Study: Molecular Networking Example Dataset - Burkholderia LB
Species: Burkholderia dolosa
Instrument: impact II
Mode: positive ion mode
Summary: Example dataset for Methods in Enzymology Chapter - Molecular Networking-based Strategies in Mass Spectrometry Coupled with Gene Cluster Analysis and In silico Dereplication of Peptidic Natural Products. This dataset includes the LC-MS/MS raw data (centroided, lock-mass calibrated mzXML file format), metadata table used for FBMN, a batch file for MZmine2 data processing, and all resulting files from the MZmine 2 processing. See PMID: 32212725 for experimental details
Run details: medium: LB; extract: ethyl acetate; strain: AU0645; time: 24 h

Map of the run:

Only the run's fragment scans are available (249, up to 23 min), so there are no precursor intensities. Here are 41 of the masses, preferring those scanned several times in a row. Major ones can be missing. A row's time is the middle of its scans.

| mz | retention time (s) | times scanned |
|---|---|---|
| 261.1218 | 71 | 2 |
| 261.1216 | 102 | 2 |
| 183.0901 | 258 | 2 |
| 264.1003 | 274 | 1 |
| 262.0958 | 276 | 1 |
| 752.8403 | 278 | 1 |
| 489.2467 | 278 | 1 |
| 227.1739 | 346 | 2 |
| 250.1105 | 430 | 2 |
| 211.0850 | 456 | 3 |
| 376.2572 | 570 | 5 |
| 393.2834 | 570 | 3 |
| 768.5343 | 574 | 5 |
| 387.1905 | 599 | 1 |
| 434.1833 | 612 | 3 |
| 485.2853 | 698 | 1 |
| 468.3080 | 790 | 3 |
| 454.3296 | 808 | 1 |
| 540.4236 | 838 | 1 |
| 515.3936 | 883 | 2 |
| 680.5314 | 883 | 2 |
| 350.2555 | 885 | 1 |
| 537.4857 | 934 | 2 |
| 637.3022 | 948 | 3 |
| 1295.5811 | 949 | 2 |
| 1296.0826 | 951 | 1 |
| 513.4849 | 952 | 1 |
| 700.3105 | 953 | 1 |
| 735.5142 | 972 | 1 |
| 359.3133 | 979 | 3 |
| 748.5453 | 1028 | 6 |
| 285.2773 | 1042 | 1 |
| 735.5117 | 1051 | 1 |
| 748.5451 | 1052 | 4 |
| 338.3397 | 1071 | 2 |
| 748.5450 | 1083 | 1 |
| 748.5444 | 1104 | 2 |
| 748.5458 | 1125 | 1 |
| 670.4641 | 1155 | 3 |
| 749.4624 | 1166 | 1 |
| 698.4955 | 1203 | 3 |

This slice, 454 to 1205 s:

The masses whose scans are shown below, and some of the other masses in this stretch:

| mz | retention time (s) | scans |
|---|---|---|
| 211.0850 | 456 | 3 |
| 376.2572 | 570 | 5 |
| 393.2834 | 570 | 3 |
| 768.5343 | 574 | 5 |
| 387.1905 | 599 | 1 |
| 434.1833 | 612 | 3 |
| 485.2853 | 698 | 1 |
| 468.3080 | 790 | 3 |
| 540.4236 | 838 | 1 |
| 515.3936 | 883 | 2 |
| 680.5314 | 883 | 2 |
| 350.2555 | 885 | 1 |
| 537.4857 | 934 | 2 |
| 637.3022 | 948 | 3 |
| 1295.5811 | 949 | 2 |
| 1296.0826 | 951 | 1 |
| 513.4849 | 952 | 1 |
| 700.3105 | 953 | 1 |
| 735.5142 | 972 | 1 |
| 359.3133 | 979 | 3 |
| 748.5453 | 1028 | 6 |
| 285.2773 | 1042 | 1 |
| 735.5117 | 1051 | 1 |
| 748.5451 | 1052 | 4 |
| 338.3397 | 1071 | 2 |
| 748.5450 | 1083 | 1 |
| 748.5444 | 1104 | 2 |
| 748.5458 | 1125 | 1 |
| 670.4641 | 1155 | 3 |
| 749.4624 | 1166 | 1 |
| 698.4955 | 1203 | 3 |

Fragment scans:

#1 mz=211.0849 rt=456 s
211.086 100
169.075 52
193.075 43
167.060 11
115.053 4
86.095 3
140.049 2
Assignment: [M+H]+ of C13H10N2O, probably 1-acetyl beta carboline, CC(=O)c1nccc2c1[nH]c1ccccc12. Confidence 0.74.
Annotated peaks:
  115.053 C9H7+ (C4H4N2O lost)
  140.049 C10H6N+ (C3H5NO lost)
  167.060 C11H7N2+ (C2H4O lost)
  169.075 C11H9N2+ (C2H2O lost)
  193.075 C13H9N2+ (H2O lost)
  211.086 C13H11N2O+ (precursor)
Structure candidates for C13H10N2O [M+H]+, most likely first:
  1-acetyl beta carboline, CC(=O)c1nccc2c1[nH]c1ccccc12 (74%)
  1-(3H-benzo[e]benzimidazol-2-yl)ethanone, CC(=O)c1nc2c(ccc3ccccc32)[nH]1 (5%)
  other (21%)

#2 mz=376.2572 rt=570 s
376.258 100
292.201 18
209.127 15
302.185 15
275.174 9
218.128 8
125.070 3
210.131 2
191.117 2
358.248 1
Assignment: Tentatively CC(C)(C)C(=O)Nc1cc(NC(=O)C(C)(C)C)cc(NC(=O)C(C)(C)C)c1 (C21H33N3O3, [M+H]+). Confidence 0.69. Likely class: Benzene and substituted derivatives.
Annotated peaks:
  125.070 C6H9N2O+
  191.117 C11H15N2O+
  209.127 C11H17N2O2+
  218.128 C12H16N3O+
  275.174 C16H23N2O2+
  292.201 C16H26N3O2+ (C5H8O lost)
  302.185 C17H24N3O2+ (C4H10O lost)
  376.258 C21H34N3O3+ (precursor)
Structure candidates for C21H33N3O3 [M+H]+, most likely first:
  CC(C)(C)C(=O)Nc1cc(NC(=O)C(C)(C)C)cc(NC(=O)C(C)(C)C)c1 (69%)
  other (31%)

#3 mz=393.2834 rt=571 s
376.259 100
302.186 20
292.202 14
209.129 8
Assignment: Comes out with scan 2, and together they fit one molecule, C21H33N3O3, as [M+H]+ there and [M+NH4]+ here. Tentatively CC(C)(C)C(=O)Nc1cc(NC(=O)C(C)(C)C)cc(NC(=O)C(C)(C)C)c1 (C21H33N3O3, [M+NH4]+). Confidence 0.60. Likely class: Benzene and substituted derivatives.
Annotated peaks:
  209.129 C11H17N2O2+
  292.202 C16H26N3O2+
  376.259 C21H34N3O3+ (NH3 lost)
Structure candidates for C21H33N3O3 [M+NH4]+, most likely first:
  CC(C)(C)C(=O)Nc1cc(NC(=O)C(C)(C)C)cc(NC(=O)C(C)(C)C)c1 (60%)
  other (40%)

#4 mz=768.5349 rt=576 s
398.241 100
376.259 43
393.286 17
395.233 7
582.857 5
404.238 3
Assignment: Comes out with scan 2, and the two masses fit one molecule, C21H33N3O3, as [M+H]+ there and [2M+NH4]+ here. Tentatively CC(C)(C)C(=O)Nc1cc(NC(=O)C(C)(C)C)cc(NC(=O)C(C)(C)C)c1 (C21H33N3O3, [2M+NH4]+). Confidence 0.53. Likely class: Benzene and substituted derivatives. Another ion of the same compound would help confirm this.

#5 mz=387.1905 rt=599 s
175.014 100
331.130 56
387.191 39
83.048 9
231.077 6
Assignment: Ion formula probably C21H27N2O5+. A better scan would help confirm this. Confidence 0.74.
Annotated peaks:
  83.048 C5H7O+
  231.077 C12H11N2O3+
  331.130 C17H19N2O5+ (C4H8 lost)
  387.191 C21H27N2O5+ (precursor)

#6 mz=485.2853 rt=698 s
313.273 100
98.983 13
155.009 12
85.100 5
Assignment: Tentatively the lipid LPG 16:0 (C22H45O9P, [M+H]+). Confidence 0.69.
Annotated peaks:
  85.100 C6H13+
  98.983 H4O4P+
  155.009 C3H8O5P+
  313.273 C19H37O3+

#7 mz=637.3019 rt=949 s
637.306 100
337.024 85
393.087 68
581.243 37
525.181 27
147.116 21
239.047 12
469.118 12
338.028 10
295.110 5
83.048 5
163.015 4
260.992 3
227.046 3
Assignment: Tentatively CC(C)(C)c1ccc(OP2(=O)OCC3(CO2)COP(=O)(Oc2ccc(C(C)(C)C)cc2C(C)(C)C)OC3)c(C(C)(C)C)c1 (C33H50O8P2, [M+H]+). A better scan would help confirm this. Confidence 0.60.
Annotated peaks:
  83.048 C5H7O+
  147.116 C11H15+
  163.015 C5H8O4P+
  393.087 C15H23O8P2+
  469.118 C21H27O8P2+
  525.181 C25H35O8P2+
  581.243 C29H43O8P2+ (C4H8 lost)
  637.306 C33H51O8P2+ (precursor)
Structure candidates for C33H50O8P2 [M+H]+, most likely first:
  CC(C)(C)c1ccc(OP2(=O)OCC3(CO2)COP(=O)(Oc2ccc(C(C)(C)C)cc2C(C)(C)C)OC3)c(C(C)(C)C)c1 (60%)
  other (40%)

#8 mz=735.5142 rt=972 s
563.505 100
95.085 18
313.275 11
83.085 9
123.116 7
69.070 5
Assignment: C39H76O10P+; most likely C39H75O10P as [M+H]+. No structure assigned. Confidence 0.74.
Annotated peaks:
  69.070 C5H9+
  83.085 C6H11+
  95.085 C7H11+
  123.116 C9H15+
  313.275 C19H37O3+
  563.505 C36H67O4+

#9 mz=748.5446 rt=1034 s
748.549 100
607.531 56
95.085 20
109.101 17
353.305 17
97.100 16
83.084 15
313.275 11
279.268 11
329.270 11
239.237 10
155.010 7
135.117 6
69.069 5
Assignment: Ion formula probably C40H79NO9P+. Confidence 0.52.
Annotated peaks:
  69.069 C5H9+
  83.084 C6H11+
  95.085 C7H11+
  97.100 C7H13+
  109.101 C8H13+
  135.117 C10H15+
  155.010 C3H8O5P+
  239.237 C16H31O+
  279.268 C19H35O+
  313.275 C19H37O3+
  329.270 C19H37O4+
  353.305 C22H41O3+
  607.531 C38H71O5+
  748.549 C40H79NO9P+ (precursor)

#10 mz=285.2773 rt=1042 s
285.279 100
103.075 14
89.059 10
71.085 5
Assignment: [M+H]+ of C18H36O2; a weak lead is ethyl hexadecanoate, CCCCCCCCCCCCCCCC(=O)OCC or something close to it. Confidence 0.57. Likely class: Fatty Acyls.
Annotated peaks:
  71.085 C5H11+
  103.075 C5H11O2+
  285.279 C18H37O2+ (precursor)

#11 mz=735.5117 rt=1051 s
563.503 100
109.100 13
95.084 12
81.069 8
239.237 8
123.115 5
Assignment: Ion formula probably C39H76O10P+. Confidence 0.69. Likely class: Glycerophospholipids.
Annotated peaks:
  81.069 C6H9+
  95.084 C7H11+
  109.100 C8H13+
  123.115 C9H15+
  239.237 C16H31O+
  563.503 C36H67O4+

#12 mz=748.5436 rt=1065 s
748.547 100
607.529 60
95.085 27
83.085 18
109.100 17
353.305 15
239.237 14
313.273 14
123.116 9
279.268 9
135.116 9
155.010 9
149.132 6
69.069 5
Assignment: Ion formula probably C40H79NO9P+. Confidence 0.52.
Annotated peaks:
  69.069 C5H9+
  83.085 C6H11+
  95.085 C7H11+
  109.100 C8H13+
  123.116 C9H15+
  135.116 C10H15+
  149.132 C11H17+
  155.010 C3H8O5P+
  239.237 C16H31O+
  279.268 C19H35O+
  313.273 C19H37O3+
  353.305 C22H41O3+
  607.529 C38H71O5+
  748.547 C40H79NO9P+ (precursor)

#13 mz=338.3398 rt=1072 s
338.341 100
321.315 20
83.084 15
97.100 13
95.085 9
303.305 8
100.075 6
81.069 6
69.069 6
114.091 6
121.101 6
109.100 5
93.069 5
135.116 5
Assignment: C22H44NO+; most likely C22H43NO as [M+H]+. No structure assigned. Confidence 0.95. Likely class: Fatty Acyls.
Annotated peaks:
  69.069 C5H9+
  81.069 C6H9+
  83.084 C6H11+
  93.069 C7H9+
  95.085 C7H11+
  97.100 C7H13+
  100.075 C5H10NO+
  109.100 C8H13+
  114.091 C6H12NO+
  121.101 C9H13+
  135.116 C10H15+
  303.305 C22H39+ (H2O + NH3 lost)
  321.315 C22H41O+ (NH3 lost)
  338.341 C22H44NO+ (precursor)

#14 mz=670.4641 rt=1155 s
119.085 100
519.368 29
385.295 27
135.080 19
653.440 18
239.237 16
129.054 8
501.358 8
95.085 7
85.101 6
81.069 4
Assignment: Ion formula probably C40H64NO7+. Confidence 0.70.
Annotated peaks:
  85.101 C6H13+
  95.085 C7H11+
  119.085 C9H11+
  129.054 C6H9O3+
  135.080 C9H11O+
  239.237 C16H31O+
  385.295 C22H41O5+
  501.358 C31H49O5+
  519.368 C31H51O6+
  653.440 C40H61O7+ (NH3 lost)
Structure candidates for C40H60O7 [M+NH4]+, most likely first:
  CCCCCCCCCCCCCCCC(=O)OCC(O)C1OC(c2ccc(C)c(C)c2)OC2COC(c3ccc(C)c(C)c3)OC21 (in silico) (11%)
  CCCCCCCCCCCCCCCC(=O)OC(CO)C1OC(c2ccc(C)c(C)c2)OC2COC(c3ccc(C)c(C)c3)OC21 (in silico) (3%)
  other (86%)

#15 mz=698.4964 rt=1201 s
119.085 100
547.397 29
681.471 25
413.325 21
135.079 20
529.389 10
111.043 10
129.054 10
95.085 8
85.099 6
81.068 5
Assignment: Ion formula probably C42H68NO7+. Confidence 0.64.
Annotated peaks:
  81.068 C6H9+
  85.099 C6H13+
  95.085 C7H11+
  111.043 C6H7O2+
  119.085 C9H11+
  129.054 C6H9O3+
  135.079 C9H11O+
  413.325 C24H45O5+
  529.389 C33H53O5+
  547.397 C33H55O6+
  681.471 C42H65O7+ (NH3 lost)
Structure candidates for C42H64O7 [M+NH4]+, most likely first:
  CCCCCCCCCCCCCCCCCC(=O)OCC(O)C1OC(c2ccc(C)c(C)c2)OC2COC(c3ccc(C)c(C)c3)OC21 (33%)
  other (67%)

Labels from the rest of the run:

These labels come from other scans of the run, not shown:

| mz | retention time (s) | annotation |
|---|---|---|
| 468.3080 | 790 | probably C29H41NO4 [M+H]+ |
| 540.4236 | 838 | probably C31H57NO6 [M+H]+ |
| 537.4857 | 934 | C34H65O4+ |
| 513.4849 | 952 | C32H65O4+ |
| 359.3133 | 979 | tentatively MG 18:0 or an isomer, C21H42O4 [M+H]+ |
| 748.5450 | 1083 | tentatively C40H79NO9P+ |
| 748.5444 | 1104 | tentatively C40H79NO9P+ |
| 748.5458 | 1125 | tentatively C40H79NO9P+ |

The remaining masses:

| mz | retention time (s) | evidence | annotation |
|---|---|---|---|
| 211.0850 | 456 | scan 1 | likely 1-acetyl beta carboline, C13H10N2O [M+H]+ |
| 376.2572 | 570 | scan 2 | tentatively CC(C)(C)C(=O)Nc1cc(NC(=O)C(C)(C)C)cc(NC(=O)C(C)(C)C)c1, C21H33N3O3 [M+H]+, usually a lab contaminant |
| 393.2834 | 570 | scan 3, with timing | probably [M+NH4]+ of the molecule that gives 376.2572 (C21H33N3O3), usually a lab contaminant |
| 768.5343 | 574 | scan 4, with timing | probably [2M+NH4]+ of the molecule that gives 376.2572 (C21H33N3O3), usually a lab contaminant |
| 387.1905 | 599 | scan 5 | tentatively C21H27N2O5+ |
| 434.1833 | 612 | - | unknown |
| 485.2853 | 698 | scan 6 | tentatively LPG 16:0, C22H45O9P [M+H]+ |
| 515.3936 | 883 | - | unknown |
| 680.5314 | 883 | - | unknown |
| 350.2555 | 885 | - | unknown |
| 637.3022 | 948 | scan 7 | tentatively CC(C)(C)c1ccc(OP2(=O)OCC3(CO2)COP(=O)(Oc2ccc(C(C)(C)C)cc2C(C)(C)C)OC3)c(C(C)(C)C)c1, C33H50O8P2 [M+H]+, usually a lab contaminant |
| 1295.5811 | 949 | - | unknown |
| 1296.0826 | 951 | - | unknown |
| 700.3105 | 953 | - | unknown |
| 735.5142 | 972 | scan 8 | probably C39H75O10P [M+H]+ |
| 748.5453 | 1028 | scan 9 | tentatively C40H79NO9P+ |
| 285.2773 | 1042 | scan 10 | tentatively ethyl hexadecanoate or an isomer, C18H36O2 [M+H]+ |
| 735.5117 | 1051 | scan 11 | tentatively C39H76O10P+ |
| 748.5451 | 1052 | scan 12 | tentatively C40H79NO9P+ |
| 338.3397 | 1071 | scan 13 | probably C22H43NO [M+H]+ |
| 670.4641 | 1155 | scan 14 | tentatively C40H64NO7+ |
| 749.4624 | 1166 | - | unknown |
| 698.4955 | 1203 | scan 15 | tentatively C42H68NO7+ |

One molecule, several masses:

- At 570 s, 3 masses probably come from one molecule, tentatively CC(C)(C)C(=O)Nc1cc(NC(=O)C(C)(C)C)cc(NC(=O)C(C)(C)C)c1 (C21H33N3O3), usually a lab contaminant: 376.2572 [M+H]+, 393.2834 [M+NH4]+ and 768.5343 [2M+NH4]+.